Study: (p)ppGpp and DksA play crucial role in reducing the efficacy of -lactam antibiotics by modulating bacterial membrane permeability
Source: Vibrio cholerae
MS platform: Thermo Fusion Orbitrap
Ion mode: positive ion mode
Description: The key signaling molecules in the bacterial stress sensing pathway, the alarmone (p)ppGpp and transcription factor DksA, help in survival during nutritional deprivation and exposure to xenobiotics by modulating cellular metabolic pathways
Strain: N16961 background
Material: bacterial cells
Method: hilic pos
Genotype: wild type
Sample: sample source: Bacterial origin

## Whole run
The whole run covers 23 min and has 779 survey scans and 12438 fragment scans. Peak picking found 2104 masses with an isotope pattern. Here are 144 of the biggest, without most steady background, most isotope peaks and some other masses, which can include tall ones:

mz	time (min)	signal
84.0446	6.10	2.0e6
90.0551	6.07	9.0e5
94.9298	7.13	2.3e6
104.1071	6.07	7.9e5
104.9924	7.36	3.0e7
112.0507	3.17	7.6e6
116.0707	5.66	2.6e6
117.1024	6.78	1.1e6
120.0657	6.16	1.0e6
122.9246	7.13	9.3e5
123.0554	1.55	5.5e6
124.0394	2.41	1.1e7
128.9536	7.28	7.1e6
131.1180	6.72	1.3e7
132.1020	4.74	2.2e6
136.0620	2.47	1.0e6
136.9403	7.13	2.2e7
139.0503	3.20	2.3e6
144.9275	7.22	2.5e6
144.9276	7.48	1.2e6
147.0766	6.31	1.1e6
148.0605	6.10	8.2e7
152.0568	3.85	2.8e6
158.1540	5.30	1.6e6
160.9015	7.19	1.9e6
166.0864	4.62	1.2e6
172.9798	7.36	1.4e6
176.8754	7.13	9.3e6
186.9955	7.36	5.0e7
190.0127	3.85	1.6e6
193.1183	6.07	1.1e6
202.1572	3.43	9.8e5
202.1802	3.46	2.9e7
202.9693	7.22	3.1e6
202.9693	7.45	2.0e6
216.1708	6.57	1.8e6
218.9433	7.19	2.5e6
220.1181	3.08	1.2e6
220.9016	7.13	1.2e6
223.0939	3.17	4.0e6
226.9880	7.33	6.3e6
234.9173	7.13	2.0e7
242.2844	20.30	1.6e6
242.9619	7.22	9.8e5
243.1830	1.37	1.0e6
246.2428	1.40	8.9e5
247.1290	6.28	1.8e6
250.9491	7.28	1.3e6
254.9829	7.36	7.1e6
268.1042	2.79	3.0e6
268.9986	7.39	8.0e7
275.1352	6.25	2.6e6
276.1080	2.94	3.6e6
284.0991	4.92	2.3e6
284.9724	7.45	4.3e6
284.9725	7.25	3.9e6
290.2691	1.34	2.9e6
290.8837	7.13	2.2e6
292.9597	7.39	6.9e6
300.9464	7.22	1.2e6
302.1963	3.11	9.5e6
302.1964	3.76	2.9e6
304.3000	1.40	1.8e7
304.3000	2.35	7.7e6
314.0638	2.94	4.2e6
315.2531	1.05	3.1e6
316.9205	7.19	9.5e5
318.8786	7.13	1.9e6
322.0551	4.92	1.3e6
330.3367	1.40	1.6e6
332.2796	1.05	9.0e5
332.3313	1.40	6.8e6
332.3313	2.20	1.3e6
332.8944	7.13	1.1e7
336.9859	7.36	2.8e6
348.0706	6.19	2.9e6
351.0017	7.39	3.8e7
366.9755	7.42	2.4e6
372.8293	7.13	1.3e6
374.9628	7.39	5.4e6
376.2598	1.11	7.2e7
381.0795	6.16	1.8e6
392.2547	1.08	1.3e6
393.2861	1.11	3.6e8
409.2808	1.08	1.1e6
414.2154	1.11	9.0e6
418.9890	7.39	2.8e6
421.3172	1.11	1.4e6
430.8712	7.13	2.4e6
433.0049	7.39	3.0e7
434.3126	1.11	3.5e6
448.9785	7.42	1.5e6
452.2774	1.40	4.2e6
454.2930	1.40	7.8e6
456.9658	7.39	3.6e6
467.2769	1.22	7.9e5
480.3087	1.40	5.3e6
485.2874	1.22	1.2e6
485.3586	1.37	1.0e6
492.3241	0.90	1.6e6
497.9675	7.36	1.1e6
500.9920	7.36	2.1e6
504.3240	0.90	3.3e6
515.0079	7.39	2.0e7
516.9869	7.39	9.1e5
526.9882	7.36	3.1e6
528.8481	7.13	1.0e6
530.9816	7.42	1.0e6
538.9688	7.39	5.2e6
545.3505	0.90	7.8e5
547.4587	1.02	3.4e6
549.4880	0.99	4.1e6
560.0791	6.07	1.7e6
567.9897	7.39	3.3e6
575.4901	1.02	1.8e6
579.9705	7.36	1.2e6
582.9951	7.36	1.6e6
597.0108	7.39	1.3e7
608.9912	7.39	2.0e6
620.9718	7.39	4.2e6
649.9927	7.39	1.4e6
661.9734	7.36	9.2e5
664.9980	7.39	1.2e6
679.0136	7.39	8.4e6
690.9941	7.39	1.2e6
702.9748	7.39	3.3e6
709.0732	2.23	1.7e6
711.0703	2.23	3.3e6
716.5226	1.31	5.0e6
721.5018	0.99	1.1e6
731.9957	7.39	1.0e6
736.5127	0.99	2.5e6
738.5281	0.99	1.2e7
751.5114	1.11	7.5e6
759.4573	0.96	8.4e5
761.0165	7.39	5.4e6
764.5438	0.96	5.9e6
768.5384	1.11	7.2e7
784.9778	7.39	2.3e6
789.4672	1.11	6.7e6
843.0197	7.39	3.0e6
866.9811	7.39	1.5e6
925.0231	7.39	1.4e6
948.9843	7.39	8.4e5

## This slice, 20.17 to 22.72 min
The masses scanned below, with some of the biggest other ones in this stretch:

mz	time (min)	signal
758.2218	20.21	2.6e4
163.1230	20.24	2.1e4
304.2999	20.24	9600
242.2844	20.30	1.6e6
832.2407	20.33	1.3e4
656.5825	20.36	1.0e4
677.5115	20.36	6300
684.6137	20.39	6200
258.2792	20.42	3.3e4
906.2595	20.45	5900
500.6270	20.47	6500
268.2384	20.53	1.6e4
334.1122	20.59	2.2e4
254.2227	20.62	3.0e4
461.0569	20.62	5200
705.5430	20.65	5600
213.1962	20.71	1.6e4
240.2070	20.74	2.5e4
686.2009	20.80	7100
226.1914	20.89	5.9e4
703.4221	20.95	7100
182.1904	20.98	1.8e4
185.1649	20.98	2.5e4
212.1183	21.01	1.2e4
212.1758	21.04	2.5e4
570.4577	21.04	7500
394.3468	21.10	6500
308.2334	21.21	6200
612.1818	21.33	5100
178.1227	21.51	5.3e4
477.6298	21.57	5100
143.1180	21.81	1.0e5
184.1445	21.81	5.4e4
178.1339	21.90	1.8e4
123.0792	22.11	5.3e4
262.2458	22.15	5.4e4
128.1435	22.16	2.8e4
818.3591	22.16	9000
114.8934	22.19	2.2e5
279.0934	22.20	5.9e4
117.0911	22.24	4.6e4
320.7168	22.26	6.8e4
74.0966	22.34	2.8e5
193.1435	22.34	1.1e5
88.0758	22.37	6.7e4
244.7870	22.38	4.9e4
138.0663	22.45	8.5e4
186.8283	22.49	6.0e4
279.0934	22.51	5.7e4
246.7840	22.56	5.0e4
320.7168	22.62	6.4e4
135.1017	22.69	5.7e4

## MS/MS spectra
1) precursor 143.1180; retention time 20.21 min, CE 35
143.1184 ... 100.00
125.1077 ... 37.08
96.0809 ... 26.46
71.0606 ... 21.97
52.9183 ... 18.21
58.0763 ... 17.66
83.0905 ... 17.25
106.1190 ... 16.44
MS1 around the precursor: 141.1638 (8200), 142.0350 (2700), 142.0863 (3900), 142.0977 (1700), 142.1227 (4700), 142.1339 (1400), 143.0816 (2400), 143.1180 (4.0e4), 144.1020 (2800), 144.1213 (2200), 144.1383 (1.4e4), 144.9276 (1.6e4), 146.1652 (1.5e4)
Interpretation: Ion formula C7H15N2O+; adduct and structure open. Estimated probability 0.96.
Possible structures for C7H14N2O [M+H]+ (probability): N-(4-methyl-3,4,5,6-tetrahydro-2H-azepin-7-yl)hydroxylamine, CC1CCN=C(NO)CC1, p=10% | 3-pyrazolidin-3-ylbutanal, CC(CC=O)C1CCNN1, p=8% | 2,7-diazaspiro[3.5]nonan-5-ol, OC1CNCCC12CNC2 (in silico), p=5% | something else, p=77%
Peak formulas, by exact mass: 71.0606 C3H7N2+ | 96.0809 C6H10N+ | 125.1077 C7H13N2+ | 143.1184 C7H15N2O+ (precursor)

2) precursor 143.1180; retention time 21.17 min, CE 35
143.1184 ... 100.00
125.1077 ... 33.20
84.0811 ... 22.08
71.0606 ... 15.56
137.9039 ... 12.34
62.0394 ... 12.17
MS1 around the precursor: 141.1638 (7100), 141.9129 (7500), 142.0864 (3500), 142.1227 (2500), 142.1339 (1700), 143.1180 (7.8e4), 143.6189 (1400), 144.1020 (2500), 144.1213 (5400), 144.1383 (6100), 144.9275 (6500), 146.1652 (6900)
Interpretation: Ion C7H15N2O+, likely [M+H]+ of C7H14N2O; structure open. Estimated probability 0.79.
Possible structures for C7H14N2O [M+H]+ (probability): 3-(3-hydroxybutan-2-ylamino)propanenitrile, CC(O)C(C)NCCC#N, p=5% | 1-(2-methyl-4,5-dihydro-1H-imidazol-5-yl)propan-2-ol, CC1=NCC(CC(C)O)N1, p=5% | CCC(O)CN(C#N)CC (in silico), p=4% | something else, p=86%
Peak formulas, by exact mass: 71.0606 C3H7N2+ | 84.0811 C5H10N+ | 125.1077 C7H13N2+ | 143.1184 C7H15N2O+ (precursor)

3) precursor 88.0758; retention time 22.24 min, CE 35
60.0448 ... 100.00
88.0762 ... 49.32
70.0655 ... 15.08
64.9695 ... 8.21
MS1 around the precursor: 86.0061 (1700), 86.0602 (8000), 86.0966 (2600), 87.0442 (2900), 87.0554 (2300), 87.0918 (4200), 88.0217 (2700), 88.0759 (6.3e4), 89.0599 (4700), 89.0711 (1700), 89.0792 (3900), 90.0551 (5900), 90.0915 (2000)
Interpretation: Ion C4H10NO+, likely [M+H]+ of C4H9NO; structure open. Estimated probability 0.83.
Peak formulas, by exact mass: 60.0448 C2H6NO+ | 70.0655 C4H8N+ | 88.0762 C4H10NO+ (precursor)

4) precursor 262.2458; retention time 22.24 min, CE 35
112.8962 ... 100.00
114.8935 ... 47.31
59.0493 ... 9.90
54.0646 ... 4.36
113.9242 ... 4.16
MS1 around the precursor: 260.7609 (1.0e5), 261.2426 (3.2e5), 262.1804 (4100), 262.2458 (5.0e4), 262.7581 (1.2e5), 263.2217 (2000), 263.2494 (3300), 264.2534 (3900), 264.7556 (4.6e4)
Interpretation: Ion formula C15H33O3+; adduct and structure open. What was isolated is the M+1 isotope of that ion. The spectrum may be mixed.

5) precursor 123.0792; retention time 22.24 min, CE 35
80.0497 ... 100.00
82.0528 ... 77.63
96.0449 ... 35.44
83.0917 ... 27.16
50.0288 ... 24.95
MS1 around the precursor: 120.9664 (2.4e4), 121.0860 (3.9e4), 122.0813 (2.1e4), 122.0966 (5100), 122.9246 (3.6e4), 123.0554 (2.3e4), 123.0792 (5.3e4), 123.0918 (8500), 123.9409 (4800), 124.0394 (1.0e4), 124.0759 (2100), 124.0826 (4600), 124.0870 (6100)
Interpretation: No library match. No formula scored well. By mass alone: 80.0497 C5H6N+. The spectrum may be mixed.

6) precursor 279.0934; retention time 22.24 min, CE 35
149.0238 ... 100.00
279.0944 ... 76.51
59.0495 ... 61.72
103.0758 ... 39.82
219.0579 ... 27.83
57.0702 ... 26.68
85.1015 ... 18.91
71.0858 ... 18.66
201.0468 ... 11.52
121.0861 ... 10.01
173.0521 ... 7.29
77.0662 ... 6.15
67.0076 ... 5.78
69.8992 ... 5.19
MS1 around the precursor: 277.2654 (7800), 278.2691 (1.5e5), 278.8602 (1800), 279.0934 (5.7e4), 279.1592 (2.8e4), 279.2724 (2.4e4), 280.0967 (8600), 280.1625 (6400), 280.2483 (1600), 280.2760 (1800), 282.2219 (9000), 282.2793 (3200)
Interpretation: Best ion formula, uncertain: C18H16OP+.

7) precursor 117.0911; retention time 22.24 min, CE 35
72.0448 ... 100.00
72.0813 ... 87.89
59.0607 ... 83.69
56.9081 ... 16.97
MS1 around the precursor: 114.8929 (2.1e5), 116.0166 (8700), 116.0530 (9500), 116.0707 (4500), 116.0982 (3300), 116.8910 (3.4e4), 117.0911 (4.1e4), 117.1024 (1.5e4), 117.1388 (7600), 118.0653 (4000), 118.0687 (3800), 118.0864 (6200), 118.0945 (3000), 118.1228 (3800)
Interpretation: Best ion formula, uncertain: C6H13O2+. Possibly formed in the source. Some main peaks are unassigned, so the spectrum may be mixed. The spectrum may be mixed.

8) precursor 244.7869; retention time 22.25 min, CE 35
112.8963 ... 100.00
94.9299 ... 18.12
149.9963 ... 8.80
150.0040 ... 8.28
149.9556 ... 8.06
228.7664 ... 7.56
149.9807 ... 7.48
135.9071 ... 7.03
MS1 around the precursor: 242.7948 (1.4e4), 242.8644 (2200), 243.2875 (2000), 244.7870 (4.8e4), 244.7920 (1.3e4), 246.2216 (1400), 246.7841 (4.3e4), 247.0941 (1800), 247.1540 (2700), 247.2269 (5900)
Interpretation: Likely inorganic or metal-containing ion. Estimated probability 0.80.

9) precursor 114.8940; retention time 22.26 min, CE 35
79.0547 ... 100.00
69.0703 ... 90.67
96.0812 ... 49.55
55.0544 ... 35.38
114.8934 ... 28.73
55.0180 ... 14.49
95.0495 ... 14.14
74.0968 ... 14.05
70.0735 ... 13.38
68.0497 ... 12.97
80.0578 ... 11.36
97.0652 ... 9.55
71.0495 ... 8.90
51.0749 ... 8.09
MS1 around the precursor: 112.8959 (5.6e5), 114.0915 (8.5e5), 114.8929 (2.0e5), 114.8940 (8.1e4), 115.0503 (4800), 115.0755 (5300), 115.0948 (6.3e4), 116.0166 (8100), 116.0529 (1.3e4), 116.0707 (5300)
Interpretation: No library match. No formula scored well.

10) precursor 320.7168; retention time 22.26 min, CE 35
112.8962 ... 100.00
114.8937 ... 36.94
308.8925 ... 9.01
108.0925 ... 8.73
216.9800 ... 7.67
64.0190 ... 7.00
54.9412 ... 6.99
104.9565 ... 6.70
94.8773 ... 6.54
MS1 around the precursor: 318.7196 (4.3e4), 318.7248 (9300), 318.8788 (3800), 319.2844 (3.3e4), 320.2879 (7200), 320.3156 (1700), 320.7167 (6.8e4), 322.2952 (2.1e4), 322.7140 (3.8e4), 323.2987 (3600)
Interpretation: Likely inorganic or metal-containing ion. Estimated probability 0.65.

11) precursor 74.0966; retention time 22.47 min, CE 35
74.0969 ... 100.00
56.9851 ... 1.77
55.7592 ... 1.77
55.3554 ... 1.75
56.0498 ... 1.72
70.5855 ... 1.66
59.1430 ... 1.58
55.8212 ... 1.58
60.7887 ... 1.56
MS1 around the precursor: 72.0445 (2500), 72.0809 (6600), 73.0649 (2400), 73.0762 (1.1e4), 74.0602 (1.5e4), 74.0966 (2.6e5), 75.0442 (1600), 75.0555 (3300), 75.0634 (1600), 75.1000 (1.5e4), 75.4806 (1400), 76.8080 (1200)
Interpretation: Best ion formula, uncertain: C4H12N+. A better scan would help confirm this.

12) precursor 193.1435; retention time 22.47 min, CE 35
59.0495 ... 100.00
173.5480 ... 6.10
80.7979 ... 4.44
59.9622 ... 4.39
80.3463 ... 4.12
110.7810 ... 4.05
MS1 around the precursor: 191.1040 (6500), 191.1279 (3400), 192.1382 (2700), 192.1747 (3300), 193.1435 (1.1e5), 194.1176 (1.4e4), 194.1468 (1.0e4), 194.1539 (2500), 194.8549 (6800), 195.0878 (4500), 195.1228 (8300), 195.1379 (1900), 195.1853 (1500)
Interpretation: Ion formula C9H21O4+; adduct and structure open. Estimated probability 0.97.
Peak formulas, by exact mass: 59.0495 C3H7O+

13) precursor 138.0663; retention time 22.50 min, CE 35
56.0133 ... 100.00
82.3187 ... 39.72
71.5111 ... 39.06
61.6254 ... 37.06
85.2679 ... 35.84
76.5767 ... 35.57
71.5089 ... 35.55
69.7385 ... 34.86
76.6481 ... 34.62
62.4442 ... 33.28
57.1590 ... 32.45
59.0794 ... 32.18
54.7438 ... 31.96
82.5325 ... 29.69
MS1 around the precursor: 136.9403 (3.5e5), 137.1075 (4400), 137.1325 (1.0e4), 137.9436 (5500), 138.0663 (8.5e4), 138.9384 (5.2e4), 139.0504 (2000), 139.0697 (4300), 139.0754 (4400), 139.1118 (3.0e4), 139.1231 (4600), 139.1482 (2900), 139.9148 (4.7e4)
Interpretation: Ion formula C6H8N3O+; adduct and structure open. A better scan would help confirm this. Some main peaks are unassigned, so the spectrum may be mixed.

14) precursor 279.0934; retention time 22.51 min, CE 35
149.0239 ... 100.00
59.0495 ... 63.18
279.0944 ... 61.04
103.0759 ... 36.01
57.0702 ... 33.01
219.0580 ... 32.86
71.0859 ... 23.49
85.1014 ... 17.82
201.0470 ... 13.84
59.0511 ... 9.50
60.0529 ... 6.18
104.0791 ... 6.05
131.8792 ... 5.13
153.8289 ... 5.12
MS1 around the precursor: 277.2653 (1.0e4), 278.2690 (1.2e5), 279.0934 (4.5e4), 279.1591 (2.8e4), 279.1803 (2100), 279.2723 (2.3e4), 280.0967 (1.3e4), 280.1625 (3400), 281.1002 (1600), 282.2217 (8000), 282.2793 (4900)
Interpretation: Best ion formula, uncertain: C18H16OP+. The spectrum may be mixed.

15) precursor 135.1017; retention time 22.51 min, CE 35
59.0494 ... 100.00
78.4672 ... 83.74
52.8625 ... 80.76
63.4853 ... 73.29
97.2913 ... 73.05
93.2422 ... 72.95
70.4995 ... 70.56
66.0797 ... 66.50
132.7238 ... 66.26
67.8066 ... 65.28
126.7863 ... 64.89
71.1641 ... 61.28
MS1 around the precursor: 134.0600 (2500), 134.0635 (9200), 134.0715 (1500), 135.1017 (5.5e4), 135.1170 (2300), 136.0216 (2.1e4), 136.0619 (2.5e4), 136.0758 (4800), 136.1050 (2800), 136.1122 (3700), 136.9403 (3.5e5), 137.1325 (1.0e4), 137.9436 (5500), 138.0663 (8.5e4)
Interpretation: Ion formula C6H15O3+; adduct and structure open. A better scan would help confirm this. Some main peaks are unassigned, so the spectrum may be mixed.

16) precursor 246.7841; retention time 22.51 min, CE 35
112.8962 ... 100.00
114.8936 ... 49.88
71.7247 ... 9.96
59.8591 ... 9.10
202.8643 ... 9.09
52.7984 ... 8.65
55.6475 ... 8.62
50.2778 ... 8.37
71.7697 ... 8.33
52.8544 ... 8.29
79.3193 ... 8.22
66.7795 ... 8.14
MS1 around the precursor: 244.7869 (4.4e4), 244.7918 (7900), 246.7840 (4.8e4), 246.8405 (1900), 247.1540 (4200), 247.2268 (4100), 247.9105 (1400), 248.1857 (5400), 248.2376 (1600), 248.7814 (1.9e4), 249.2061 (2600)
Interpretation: Likely inorganic or metal-containing ion. A better scan would help confirm this. Estimated probability 0.78.

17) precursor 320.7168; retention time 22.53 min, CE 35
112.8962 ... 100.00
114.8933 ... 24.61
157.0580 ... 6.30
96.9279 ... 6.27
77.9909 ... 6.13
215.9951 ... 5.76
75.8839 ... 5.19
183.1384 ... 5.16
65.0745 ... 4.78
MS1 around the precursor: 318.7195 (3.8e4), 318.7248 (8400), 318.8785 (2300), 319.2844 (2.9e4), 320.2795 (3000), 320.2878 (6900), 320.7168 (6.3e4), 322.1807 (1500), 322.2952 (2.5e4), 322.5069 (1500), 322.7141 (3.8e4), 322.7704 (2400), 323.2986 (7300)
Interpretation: Likely inorganic or metal-containing ion. A better scan would help confirm this. Estimated probability 0.78.

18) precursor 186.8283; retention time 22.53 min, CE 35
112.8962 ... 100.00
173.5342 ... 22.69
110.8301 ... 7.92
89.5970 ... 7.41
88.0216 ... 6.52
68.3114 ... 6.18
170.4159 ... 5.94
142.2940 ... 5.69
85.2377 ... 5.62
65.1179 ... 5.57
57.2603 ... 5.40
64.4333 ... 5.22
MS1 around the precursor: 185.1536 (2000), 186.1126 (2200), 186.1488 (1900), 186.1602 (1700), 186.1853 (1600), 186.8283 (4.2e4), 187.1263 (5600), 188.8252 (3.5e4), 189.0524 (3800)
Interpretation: Likely inorganic or metal-containing ion. A better scan would help confirm this. Estimated probability 0.78.

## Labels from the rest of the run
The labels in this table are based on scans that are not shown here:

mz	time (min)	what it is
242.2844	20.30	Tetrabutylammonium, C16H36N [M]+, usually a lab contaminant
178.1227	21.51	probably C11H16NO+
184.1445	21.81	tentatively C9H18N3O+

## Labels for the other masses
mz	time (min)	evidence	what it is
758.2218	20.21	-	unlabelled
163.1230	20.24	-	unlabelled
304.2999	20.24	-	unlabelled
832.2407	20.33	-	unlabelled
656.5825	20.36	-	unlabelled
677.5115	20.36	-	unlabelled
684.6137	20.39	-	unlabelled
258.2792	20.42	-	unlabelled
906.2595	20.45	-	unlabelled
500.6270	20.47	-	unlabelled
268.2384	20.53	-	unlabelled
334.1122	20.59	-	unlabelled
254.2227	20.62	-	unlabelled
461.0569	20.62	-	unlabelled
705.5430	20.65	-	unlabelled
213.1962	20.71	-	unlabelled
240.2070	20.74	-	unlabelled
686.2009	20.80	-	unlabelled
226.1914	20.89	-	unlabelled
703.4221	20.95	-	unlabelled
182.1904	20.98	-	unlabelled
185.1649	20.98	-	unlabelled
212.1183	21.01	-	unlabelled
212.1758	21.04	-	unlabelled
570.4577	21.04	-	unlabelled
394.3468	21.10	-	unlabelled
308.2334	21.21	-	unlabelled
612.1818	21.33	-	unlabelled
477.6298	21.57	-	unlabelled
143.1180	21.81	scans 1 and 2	probably C7H14N2O [M+H]+
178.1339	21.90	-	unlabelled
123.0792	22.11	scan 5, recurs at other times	unlabelled (perhaps background, or a peak's tail)
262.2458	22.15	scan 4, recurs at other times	perhaps an isotope peak of C15H33O3+ (perhaps background, or a peak's tail)
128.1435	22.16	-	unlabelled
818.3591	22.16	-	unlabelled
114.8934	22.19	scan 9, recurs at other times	unlabelled (perhaps background, or a peak's tail)
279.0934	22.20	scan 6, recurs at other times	tentatively C18H16OP+ (perhaps background, or a peak's tail)
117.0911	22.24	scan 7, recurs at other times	tentatively C6H13O2+ (the spectrum may be mixed) (perhaps background, or a peak's tail)
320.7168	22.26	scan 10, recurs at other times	probably an inorganic or metal-containing ion (perhaps background, or a peak's tail)
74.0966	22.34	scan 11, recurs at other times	tentatively C4H12N+ (perhaps background, or a peak's tail)
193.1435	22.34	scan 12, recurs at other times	C9H21O4+ (perhaps background, or a peak's tail)
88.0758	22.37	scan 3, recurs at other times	probably C4H9NO [M+H]+ (perhaps background, or a peak's tail)
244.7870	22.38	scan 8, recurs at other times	probably an inorganic or metal-containing ion (perhaps background, or a peak's tail)
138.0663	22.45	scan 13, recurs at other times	probably C6H8N3O+ (the spectrum may be mixed) (perhaps background, or a peak's tail)
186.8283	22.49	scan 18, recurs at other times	probably an inorganic or metal-containing ion (perhaps background, or a peak's tail)
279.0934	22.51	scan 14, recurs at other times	tentatively C18H16OP+ (the spectrum may be mixed) (perhaps background, or a peak's tail)
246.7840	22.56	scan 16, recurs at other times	probably an inorganic or metal-containing ion (perhaps background, or a peak's tail)
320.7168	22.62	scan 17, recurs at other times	probably an inorganic or metal-containing ion (perhaps background, or a peak's tail)
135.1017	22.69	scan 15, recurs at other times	probably C6H15O3+ (the spectrum may be mixed) (perhaps background, or a peak's tail)